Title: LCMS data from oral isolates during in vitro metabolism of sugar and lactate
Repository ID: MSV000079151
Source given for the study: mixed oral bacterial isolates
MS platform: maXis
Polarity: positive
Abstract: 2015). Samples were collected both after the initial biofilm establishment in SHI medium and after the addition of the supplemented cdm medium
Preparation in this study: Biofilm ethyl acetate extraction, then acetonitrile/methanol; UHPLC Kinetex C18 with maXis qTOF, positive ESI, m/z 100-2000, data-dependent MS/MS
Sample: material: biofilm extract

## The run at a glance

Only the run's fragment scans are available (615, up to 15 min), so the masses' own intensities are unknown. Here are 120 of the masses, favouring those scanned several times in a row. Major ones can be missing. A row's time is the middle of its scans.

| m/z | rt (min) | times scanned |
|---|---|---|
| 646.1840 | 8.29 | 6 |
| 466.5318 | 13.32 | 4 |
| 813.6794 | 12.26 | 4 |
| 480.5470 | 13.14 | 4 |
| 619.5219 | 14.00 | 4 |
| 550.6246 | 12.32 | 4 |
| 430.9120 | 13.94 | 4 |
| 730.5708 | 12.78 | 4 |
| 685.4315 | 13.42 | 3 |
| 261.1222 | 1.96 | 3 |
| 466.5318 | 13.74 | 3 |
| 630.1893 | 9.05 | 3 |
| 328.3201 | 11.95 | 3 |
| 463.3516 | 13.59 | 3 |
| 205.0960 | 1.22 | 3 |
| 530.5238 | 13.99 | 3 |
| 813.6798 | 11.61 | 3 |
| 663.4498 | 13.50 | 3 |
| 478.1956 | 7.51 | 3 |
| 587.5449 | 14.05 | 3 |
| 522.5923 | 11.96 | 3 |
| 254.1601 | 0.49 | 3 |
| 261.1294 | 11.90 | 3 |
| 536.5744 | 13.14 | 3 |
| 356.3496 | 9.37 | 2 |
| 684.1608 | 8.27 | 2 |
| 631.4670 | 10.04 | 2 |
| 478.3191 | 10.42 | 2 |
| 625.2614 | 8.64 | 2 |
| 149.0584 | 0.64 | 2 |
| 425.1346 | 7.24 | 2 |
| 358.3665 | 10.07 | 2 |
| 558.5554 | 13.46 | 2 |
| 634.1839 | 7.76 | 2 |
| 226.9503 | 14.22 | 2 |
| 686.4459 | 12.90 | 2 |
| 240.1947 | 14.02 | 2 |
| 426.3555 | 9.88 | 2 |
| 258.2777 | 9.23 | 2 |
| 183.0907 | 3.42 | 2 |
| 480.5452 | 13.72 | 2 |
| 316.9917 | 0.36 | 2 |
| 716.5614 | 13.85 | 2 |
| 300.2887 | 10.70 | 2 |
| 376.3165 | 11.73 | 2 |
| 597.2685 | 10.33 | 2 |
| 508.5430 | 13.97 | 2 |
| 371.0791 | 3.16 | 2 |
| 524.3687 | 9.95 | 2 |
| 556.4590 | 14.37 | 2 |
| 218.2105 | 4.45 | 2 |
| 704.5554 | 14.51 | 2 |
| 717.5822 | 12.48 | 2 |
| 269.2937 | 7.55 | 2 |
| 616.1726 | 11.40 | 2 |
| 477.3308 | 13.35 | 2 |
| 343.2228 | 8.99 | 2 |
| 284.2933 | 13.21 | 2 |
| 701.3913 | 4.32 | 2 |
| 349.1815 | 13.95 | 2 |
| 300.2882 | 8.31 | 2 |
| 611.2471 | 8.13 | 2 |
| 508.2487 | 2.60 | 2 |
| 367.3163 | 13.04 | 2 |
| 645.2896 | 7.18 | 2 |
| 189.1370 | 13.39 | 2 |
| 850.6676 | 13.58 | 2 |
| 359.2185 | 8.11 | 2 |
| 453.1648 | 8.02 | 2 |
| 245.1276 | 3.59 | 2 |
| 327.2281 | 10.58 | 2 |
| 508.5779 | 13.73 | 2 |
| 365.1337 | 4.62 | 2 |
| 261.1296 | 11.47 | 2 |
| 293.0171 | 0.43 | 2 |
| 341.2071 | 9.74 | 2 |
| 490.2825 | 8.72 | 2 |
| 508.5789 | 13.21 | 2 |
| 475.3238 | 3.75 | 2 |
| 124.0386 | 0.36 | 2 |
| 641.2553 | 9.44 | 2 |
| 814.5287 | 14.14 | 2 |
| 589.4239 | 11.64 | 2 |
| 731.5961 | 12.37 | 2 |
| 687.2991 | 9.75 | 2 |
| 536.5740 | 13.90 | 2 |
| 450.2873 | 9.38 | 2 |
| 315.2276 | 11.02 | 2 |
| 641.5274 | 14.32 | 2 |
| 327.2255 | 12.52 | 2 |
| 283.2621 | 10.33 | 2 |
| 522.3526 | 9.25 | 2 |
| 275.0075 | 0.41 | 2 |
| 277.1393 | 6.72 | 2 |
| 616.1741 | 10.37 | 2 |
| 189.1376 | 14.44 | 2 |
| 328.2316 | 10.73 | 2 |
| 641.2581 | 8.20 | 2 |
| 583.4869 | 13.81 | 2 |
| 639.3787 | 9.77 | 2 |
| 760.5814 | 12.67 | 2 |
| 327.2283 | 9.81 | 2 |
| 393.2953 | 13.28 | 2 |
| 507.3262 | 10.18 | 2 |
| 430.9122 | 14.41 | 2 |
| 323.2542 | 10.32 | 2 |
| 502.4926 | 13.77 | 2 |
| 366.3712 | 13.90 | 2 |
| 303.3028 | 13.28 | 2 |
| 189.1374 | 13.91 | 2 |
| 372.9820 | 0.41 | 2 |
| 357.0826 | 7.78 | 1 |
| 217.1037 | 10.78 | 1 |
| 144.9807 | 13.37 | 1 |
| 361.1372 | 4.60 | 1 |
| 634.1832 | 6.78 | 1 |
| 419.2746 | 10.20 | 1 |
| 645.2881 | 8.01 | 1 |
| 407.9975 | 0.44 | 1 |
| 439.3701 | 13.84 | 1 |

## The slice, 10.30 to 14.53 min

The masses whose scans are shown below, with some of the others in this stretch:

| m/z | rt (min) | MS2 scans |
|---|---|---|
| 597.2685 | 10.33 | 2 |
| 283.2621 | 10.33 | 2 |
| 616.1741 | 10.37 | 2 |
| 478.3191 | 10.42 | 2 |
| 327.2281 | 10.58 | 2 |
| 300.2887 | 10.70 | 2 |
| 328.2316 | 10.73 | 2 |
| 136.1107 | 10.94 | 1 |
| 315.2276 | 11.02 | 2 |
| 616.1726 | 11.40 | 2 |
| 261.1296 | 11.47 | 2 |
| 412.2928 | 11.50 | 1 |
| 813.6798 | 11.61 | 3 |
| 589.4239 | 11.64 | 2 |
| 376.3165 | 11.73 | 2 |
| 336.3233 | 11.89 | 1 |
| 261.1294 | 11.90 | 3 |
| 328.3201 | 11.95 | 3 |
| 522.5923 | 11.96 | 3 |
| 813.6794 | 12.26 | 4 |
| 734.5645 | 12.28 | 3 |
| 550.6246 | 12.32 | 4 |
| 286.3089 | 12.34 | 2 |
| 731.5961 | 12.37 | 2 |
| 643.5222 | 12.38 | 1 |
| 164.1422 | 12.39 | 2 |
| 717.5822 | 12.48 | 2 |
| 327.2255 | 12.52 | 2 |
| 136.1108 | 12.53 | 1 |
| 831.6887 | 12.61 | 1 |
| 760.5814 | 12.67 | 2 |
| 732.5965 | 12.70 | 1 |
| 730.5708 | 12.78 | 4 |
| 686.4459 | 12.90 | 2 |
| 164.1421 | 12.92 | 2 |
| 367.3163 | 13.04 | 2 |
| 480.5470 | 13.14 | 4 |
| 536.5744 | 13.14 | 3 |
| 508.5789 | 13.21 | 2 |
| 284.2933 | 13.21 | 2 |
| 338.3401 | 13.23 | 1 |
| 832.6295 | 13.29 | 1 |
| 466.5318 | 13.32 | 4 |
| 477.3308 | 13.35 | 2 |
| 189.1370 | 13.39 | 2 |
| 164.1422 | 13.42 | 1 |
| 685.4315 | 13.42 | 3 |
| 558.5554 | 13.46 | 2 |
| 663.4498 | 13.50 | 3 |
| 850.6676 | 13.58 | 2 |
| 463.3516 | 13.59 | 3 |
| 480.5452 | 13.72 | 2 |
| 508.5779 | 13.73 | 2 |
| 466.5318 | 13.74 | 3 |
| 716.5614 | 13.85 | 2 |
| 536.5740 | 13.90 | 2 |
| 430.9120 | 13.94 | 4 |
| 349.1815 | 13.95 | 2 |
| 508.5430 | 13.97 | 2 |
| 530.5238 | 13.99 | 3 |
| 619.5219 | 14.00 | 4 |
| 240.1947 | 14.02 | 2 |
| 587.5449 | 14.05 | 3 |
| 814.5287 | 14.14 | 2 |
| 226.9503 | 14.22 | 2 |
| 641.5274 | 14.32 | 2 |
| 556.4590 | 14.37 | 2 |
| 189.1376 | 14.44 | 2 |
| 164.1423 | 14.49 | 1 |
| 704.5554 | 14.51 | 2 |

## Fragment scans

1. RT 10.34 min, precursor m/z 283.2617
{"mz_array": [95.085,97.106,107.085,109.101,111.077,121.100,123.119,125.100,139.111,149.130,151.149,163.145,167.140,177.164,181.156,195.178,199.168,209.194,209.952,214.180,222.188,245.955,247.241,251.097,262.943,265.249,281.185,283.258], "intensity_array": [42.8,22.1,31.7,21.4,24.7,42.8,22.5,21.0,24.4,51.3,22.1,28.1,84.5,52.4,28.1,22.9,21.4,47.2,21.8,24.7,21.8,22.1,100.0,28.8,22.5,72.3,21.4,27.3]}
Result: Best ion formula, uncertain: C18H35O2+. Some main peaks are unassigned, so the spectrum may be mixed.

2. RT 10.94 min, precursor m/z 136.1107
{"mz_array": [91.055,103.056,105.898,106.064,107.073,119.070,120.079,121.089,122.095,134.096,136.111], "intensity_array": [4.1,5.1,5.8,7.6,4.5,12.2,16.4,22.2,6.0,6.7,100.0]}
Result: The ion is C9H14N+.
Peak assignments:
  136.111: C9H14N+ precursor
  120.079: C8H10N+ loss of CH4
  106.064: C7H8N+ loss of C2H6
  91.055: C7H7+ loss of C2H7N

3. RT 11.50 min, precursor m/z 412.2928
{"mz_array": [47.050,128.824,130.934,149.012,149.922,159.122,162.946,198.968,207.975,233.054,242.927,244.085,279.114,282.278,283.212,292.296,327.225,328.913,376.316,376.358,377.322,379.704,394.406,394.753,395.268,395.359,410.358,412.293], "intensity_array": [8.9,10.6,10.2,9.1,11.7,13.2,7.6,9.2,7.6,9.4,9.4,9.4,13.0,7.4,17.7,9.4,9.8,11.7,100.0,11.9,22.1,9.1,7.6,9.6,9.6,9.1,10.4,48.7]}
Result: Mass differences fit HCl to 376.316. Fragments with one fitting formula: 47.050 C2H7O+.

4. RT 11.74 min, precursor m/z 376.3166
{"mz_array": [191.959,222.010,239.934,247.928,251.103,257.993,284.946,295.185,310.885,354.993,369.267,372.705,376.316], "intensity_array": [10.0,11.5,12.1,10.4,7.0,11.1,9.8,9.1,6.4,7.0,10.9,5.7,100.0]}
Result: Best ion formula, uncertain: C22H43NNaO2+. Another ion of the same compound would help confirm this.

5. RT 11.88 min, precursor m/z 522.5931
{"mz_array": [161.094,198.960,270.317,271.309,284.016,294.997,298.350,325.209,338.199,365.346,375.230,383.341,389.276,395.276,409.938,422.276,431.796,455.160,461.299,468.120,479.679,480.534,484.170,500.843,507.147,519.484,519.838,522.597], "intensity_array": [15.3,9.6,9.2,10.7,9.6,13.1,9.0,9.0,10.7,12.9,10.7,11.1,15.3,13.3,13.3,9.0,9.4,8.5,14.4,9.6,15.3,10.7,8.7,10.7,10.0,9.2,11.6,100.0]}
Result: Best ion formula, uncertain: C36H76N+. This scan alone may not settle the call. Some main peaks are unassigned, so the spectrum may be mixed.

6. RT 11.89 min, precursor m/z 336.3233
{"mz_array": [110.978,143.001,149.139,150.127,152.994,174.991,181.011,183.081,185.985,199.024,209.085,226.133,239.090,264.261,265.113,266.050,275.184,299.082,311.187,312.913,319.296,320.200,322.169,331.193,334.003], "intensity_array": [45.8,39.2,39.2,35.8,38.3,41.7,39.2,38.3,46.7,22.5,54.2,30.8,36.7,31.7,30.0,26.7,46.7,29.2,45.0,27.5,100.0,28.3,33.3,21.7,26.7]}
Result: Mass differences fit NH3 to 319.296.

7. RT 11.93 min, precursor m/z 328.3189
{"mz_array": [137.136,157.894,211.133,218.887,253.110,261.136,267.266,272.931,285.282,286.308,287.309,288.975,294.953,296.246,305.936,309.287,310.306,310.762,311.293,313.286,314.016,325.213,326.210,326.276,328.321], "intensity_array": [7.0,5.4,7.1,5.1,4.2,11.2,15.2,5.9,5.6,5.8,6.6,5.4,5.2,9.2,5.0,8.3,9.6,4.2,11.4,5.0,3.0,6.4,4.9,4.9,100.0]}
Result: The ion is C20H42NO2+. This scan alone may not settle the call.

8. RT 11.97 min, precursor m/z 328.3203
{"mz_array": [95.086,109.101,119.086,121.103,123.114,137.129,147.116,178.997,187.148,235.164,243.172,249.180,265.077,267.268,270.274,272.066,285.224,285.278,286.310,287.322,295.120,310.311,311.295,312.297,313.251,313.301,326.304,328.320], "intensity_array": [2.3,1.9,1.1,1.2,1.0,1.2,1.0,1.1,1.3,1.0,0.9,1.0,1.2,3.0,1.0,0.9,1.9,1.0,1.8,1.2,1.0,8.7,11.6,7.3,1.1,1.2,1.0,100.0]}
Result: Tentatively NAE 18:0, CCCCCCCCCCCCCCCCCC(=O)NCCO or a related isomer (C20H41NO2, [M+H]+).
Peak assignments:
  328.320: C20H42NO2+ precursor
  311.295: C20H39O2+ loss of NH3
  310.311: C20H40NO+ loss of H2O
  286.310: C18H40NO+ loss of C2H2O
  285.278: C18H37O2+ loss of C2H5N
  267.268: C18H35O+ loss of C2H7NO
  147.116: C11H15+
  119.086: C9H11+
  109.101: C8H13+
  95.086: C7H11+

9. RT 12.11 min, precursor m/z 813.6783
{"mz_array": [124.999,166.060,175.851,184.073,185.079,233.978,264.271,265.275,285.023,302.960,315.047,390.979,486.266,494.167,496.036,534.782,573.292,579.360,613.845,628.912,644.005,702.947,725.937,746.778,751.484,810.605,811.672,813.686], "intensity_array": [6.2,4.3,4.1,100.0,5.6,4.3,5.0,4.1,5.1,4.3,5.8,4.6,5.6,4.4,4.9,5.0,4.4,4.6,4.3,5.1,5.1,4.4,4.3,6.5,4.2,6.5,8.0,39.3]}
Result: Likely the lipid SM 42:2;O2 (C47H93N2O6P, [M+H]+). This scan alone may not settle the call.
Peak assignments:
  813.686: C47H94N2O6P+ precursor
  264.271: C18H34N+

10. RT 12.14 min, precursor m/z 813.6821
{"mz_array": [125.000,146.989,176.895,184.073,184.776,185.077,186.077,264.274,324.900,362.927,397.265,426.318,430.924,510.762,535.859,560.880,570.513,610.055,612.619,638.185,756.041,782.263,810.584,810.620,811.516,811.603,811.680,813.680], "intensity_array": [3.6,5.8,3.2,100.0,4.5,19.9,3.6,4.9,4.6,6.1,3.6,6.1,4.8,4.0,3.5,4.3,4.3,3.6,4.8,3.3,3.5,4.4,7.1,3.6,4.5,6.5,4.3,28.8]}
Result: C47H94N2O6P+; most likely C47H93N2O6P as [M+H]+. No structure assigned.
Peak assignments:
  813.680: C47H94N2O6P+ precursor
  184.073: C5H15NO4P+

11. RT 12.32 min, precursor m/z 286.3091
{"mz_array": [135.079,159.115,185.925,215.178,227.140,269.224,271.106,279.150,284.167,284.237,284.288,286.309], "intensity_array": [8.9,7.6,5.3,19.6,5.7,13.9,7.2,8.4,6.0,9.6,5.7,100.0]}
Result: Best ion formula, uncertain: C18H40NO+. This scan alone may not settle the call.

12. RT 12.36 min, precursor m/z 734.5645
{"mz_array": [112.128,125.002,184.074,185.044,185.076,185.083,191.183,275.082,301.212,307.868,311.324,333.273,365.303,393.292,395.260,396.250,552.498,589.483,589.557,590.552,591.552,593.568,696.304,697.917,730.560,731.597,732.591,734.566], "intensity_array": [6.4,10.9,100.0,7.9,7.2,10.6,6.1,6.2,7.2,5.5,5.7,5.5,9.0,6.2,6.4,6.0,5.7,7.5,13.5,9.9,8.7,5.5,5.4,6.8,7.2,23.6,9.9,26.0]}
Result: A weak lead: PC 32:0, C40H80NO8P, [M+H]+.
Peak assignments:
  734.566: C40H81NO8P+ precursor
  591.552: C35H76O4P+
  590.552: C38H72NO3+
  589.557: C39H73O3+
  589.483: C37H65O5+
  552.498: C34H66NO4+
  365.303: C23H41O3+
  301.212: C20H29O2+
  185.044: C8H9O5+

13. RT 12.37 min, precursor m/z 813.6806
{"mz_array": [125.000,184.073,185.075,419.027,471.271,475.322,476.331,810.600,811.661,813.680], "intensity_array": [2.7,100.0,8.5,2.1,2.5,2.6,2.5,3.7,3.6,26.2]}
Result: C47H94N2O6P+; most likely C47H93N2O6P as [M+H]+. No structure assigned.

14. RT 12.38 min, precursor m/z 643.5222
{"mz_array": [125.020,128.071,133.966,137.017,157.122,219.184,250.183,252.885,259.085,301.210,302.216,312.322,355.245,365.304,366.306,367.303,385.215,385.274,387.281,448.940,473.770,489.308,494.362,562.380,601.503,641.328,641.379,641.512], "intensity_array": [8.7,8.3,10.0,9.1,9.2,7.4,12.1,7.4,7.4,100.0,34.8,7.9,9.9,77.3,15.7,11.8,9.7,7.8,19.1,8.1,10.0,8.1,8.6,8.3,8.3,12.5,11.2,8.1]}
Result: Ranked ion formulas (unconfirmed): C36H72N2O5P+ 0.09.

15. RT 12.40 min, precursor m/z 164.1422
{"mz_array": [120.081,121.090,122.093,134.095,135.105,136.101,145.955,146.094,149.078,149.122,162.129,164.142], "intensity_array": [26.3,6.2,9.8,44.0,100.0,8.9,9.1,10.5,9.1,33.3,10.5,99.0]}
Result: C11H18N+; most likely C11H17N as [M+H]+. No structure assigned. This scan alone may not settle the call.
Peak assignments:
  164.142: C11H18N+ precursor
  134.095: C9H12N+ loss of C2H6
  120.081: C8H10N+ loss of C3H8

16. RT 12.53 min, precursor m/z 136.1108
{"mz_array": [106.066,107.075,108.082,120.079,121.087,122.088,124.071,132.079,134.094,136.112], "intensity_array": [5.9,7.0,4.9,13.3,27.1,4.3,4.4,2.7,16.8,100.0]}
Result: The ion is C9H14N+.
Peak assignments:
  136.112: C9H14N+ precursor
  120.079: C8H10N+ loss of CH4
  108.082: C7H10N+ loss of C2H4
  106.066: C7H8N+ loss of C2H6

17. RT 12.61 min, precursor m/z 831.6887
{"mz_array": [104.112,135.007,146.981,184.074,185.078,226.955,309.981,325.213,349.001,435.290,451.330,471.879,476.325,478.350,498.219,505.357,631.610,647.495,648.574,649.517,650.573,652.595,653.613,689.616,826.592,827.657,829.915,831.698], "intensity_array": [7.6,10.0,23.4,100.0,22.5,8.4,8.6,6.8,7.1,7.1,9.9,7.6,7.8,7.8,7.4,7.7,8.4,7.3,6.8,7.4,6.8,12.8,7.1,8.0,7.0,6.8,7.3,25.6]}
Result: A weak lead: SM 42:0;O4, C47H97N2O8P, [M+H-H2O]+. This scan alone may not settle the call.
Peak assignments:
  831.698: C47H96N2O7P+ precursor
  689.616: C41H86O5P+
  649.517: C36H74O7P+
  647.495: C36H72O7P+

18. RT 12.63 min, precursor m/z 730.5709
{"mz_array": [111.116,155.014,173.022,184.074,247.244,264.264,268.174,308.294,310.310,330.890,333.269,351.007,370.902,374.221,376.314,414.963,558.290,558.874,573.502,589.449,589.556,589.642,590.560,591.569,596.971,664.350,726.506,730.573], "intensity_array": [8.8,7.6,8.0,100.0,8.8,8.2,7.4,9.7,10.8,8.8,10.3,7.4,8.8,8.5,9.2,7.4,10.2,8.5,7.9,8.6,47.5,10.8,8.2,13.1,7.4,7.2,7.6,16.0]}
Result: Best ion formula, uncertain: C41H81NO7P+. Class: Glycerophospholipids. This scan alone may not settle the call.
Peak assignments:
  730.573: C41H81NO7P+ precursor
  591.569: C39H75O3+
  589.556: C39H73O3+
  310.310: C20H40NO+
  308.294: C20H38NO+
  247.244: C18H31+
  111.116: C8H15+

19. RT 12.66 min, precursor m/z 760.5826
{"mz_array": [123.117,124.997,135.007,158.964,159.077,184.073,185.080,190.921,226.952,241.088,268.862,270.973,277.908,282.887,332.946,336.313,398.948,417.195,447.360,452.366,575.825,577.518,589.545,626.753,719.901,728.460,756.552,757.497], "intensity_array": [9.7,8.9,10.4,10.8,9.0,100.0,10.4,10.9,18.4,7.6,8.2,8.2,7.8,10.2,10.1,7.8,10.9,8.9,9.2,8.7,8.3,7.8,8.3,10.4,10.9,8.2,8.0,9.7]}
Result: Likely the lipid PC 34:1 (C42H82NO8P, [M+H]+).
Peak assignments:
  577.518: C37H69O4+
  447.360: C25H52O4P+
  185.080: C9H13O4+
  184.073: C5H15NO4P+
  123.117: C9H15+

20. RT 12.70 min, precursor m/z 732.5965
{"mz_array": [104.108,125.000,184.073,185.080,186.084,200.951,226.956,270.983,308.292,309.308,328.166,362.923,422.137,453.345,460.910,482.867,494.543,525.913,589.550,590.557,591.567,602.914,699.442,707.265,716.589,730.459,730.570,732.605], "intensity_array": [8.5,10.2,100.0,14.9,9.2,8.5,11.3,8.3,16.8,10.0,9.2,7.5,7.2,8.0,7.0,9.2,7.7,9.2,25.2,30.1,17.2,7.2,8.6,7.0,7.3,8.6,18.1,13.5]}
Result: Level 3: PC O-33:1 | C41H82NO7P | [M+H]+. Sum composition; the individual chains are not resolved.
Peak assignments:
  591.567: C39H75O3+
  590.557: C35H77NO3P+
  308.292: C20H38NO+
  185.080: C9H13O4+
  125.000: C2H6O4P+
  104.108: C5H14NO+

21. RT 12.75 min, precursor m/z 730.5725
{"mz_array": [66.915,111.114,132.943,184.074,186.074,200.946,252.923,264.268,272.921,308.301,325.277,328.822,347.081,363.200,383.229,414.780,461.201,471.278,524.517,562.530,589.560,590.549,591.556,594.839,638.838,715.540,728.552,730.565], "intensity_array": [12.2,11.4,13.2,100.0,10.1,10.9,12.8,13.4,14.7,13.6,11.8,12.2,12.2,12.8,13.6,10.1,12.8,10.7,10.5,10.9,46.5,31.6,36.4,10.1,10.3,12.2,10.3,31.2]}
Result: Best ion formula, uncertain: C41H81NO7P+. Class: Glycerophospholipids. This scan alone may not settle the call.
Peak assignments:
  730.565: C41H81NO7P+ precursor
  590.549: C38H72NO3+
  589.560: C39H73O3+
  264.268: C18H34N+
  186.074: C8H12NO4+

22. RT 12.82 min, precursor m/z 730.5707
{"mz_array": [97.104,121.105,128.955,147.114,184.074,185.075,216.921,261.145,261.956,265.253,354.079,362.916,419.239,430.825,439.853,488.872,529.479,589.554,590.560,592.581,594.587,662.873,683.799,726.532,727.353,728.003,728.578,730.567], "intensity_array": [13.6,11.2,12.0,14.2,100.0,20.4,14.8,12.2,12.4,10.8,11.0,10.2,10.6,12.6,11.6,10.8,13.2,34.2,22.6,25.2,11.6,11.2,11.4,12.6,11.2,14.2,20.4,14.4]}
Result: Best ion formula, uncertain: C41H81NO7P+. This scan alone may not settle the call.

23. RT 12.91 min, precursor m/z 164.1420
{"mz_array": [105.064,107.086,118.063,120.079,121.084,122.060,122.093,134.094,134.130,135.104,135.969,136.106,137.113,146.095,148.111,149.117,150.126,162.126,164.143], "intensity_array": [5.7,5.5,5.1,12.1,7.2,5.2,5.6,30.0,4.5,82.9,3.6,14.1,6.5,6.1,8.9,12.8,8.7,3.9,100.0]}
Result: C11H18N+; most likely C11H17N as [M+H]+. No structure assigned. This scan alone may not settle the call.
Peak assignments:
  164.143: C11H18N+ precursor
  150.126: C10H16N+ loss of CH2
  148.111: C10H14N+ loss of CH4
  120.079: C8H10N+ loss of C3H8
  107.086: C8H11+ loss of C3H7N

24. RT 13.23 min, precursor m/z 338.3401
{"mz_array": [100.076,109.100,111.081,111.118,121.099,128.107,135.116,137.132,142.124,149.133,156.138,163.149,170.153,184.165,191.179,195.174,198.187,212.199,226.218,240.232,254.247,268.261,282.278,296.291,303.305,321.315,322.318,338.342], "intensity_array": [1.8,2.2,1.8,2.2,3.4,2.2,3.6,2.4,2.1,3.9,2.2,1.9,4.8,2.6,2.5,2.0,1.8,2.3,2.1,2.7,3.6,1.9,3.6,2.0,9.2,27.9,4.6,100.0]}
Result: C22H43NO, [M+H]+: FA 22:1 amide or an isomer (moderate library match). The chain is known only by its carbons and double bonds. Belongs to fatty acid amide.
Peak assignments:
  338.342: C22H44NO+ precursor
  321.315: C22H41O+ loss of NH3
  303.305: C22H39+ loss of H2O + NH3
  296.291: C19H38NO+ loss of C3H6
  282.278: C18H36NO+ loss of C4H8
  268.261: C17H34NO+ loss of C5H10
  254.247: C16H32NO+ loss of C6H12
  240.232: C15H30NO+ loss of C7H14
  226.218: C14H28NO+
  212.199: C13H26NO+
  198.187: C12H24NO+
  195.174: C13H23O+
  170.153: C10H20NO+
  163.149: C12H19+
  156.138: C9H18NO+
  149.133: C11H17+
  142.124: C8H16NO+
  137.132: C10H17+
  135.116: C10H15+
  128.107: C7H14NO+
  121.099: C9H13+
  111.118: C8H15+
  109.100: C8H13+

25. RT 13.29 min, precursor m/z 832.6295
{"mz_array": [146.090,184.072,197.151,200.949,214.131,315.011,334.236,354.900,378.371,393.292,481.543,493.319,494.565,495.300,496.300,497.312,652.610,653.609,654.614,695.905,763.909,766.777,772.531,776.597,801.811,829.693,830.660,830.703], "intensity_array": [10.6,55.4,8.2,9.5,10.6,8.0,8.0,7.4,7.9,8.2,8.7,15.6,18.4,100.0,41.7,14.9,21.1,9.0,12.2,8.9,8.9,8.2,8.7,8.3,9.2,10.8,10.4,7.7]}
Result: The ion is best explained as C49H87NO7P+.
Peak assignments:
  776.597: C46H83NO6P+ loss of C3H4O
  494.565: C34H72N+
  378.371: C25H48NO+
  334.236: C20H32NO3+
  184.072: C5H15NO4P+

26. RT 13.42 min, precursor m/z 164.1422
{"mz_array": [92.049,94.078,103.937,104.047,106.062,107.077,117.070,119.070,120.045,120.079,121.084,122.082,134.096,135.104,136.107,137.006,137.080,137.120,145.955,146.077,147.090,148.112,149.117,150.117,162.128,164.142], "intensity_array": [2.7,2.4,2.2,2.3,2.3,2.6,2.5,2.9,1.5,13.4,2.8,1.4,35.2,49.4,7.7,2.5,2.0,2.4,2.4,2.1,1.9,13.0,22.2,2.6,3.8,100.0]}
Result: C11H18N+; most likely C11H17N as [M+H]+. No structure assigned. Class: Pyridines and derivatives.
Peak assignments:
  164.142: C11H18N+ precursor
  148.112: C10H14N+ loss of CH4
  134.096: C9H12N+ loss of C2H6
  120.079: C8H10N+ loss of C3H8
  92.049: C6H6N+ loss of C5H12

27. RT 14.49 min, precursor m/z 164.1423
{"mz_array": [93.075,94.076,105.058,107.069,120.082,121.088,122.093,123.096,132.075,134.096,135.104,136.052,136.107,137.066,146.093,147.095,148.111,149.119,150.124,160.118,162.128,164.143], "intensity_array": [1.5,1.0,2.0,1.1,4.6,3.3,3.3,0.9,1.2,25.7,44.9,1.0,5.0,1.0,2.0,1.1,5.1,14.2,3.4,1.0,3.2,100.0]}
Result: C11H18N+; most likely C11H17N as [M+H]+. No structure assigned. Class: Pyridines and derivatives.
Peak assignments:
  164.143: C11H18N+ precursor
  148.111: C10H14N+ loss of CH4
  134.096: C9H12N+ loss of C2H6
  120.082: C8H10N+ loss of C3H8

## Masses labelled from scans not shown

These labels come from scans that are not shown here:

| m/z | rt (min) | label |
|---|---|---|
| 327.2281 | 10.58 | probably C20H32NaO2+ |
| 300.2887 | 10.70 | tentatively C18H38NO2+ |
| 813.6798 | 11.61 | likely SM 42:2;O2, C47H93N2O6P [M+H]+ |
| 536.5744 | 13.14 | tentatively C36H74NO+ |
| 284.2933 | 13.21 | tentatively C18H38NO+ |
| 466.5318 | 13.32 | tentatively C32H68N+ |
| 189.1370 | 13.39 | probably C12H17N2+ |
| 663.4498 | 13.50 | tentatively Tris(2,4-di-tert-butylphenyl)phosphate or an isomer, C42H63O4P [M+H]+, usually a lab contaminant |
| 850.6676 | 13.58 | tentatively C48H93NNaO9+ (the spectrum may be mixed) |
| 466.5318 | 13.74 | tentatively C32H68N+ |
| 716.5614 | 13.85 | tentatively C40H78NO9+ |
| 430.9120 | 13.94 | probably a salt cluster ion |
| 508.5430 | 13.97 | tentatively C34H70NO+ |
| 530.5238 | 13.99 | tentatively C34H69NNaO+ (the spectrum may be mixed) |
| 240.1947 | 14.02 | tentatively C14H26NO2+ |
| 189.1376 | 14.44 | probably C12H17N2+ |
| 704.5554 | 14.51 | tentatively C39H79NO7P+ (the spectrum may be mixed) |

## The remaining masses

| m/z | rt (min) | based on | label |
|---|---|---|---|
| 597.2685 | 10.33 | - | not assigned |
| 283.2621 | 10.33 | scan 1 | tentatively C18H35O2+ (the spectrum may be mixed) |
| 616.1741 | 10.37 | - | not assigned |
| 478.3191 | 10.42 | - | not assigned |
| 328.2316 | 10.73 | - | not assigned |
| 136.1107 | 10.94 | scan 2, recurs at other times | C9H14N+ (perhaps background, or a peak's tail) |
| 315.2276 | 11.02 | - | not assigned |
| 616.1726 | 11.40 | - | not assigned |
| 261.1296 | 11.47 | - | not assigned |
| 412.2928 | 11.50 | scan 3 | not assigned |
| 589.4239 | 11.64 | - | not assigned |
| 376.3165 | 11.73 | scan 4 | tentatively C22H43NNaO2+ |
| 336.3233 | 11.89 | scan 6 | not assigned |
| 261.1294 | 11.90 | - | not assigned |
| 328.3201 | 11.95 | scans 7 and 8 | tentatively NAE 18:0 or an isomer, C20H41NO2 [M+H]+ |
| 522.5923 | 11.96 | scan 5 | tentatively C36H76N+ (the spectrum may be mixed) |
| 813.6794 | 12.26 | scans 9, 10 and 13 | likely SM 42:2;O2, C47H93N2O6P [M+H]+ |
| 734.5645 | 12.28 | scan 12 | tentatively PC 32:0, C40H80NO8P [M+H]+ |
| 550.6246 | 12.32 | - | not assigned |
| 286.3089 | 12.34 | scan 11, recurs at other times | tentatively C18H40NO+ (perhaps background, or a peak's tail) |
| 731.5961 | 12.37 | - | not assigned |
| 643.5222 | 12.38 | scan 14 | not assigned |
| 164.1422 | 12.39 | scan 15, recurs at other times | probably C11H17N [M+H]+ (perhaps background, or a peak's tail) |
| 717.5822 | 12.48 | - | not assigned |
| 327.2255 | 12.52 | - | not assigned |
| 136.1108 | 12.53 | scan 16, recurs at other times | C9H14N+ (perhaps background, or a peak's tail) |
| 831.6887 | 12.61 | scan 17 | tentatively SM 42:0;O4, C47H97N2O8P [M+H-H2O]+ |
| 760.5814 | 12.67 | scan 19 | likely PC 34:1, C42H82NO8P [M+H]+ |
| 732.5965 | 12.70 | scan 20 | PC O-33:1, C41H82NO7P [M+H]+ |
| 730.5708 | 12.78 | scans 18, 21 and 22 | tentatively C41H81NO7P+ |
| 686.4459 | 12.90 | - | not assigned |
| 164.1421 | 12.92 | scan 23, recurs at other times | probably C11H17N [M+H]+ (perhaps background, or a peak's tail) |
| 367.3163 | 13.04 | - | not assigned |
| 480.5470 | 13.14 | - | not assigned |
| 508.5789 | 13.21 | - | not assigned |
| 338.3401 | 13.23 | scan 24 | tentatively FA 22:1 amide or an isomer, C22H43NO [M+H]+, usually a lab contaminant |
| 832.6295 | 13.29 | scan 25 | C49H87NO7P+ |
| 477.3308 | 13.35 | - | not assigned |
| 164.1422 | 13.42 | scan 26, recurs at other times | probably C11H17N [M+H]+ (perhaps background, or a peak's tail) |
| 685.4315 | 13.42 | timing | probably [M+Na]+ of the molecule that gives 663.4498 (tentatively Tris(2,4-di-tert-butylphenyl)phosphate or an isomer), usually a lab contaminant |
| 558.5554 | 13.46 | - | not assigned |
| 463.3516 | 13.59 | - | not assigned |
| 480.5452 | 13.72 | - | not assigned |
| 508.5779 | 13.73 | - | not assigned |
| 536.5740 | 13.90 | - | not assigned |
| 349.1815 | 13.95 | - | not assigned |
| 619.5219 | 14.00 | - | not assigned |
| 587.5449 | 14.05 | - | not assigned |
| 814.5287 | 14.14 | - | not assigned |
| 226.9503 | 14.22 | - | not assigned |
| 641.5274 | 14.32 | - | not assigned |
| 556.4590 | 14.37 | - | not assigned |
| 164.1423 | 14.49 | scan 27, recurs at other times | probably C11H17N [M+H]+ (perhaps background, or a peak's tail) |

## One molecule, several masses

- At 13.50 min, 2 masses probably come from one molecule, tentatively Tris(2,4-di-tert-butylphenyl)phosphate or an isomer (C42H63O4P), usually a lab contaminant: 663.4498 [M+H]+ and 685.4315 [M+Na]+.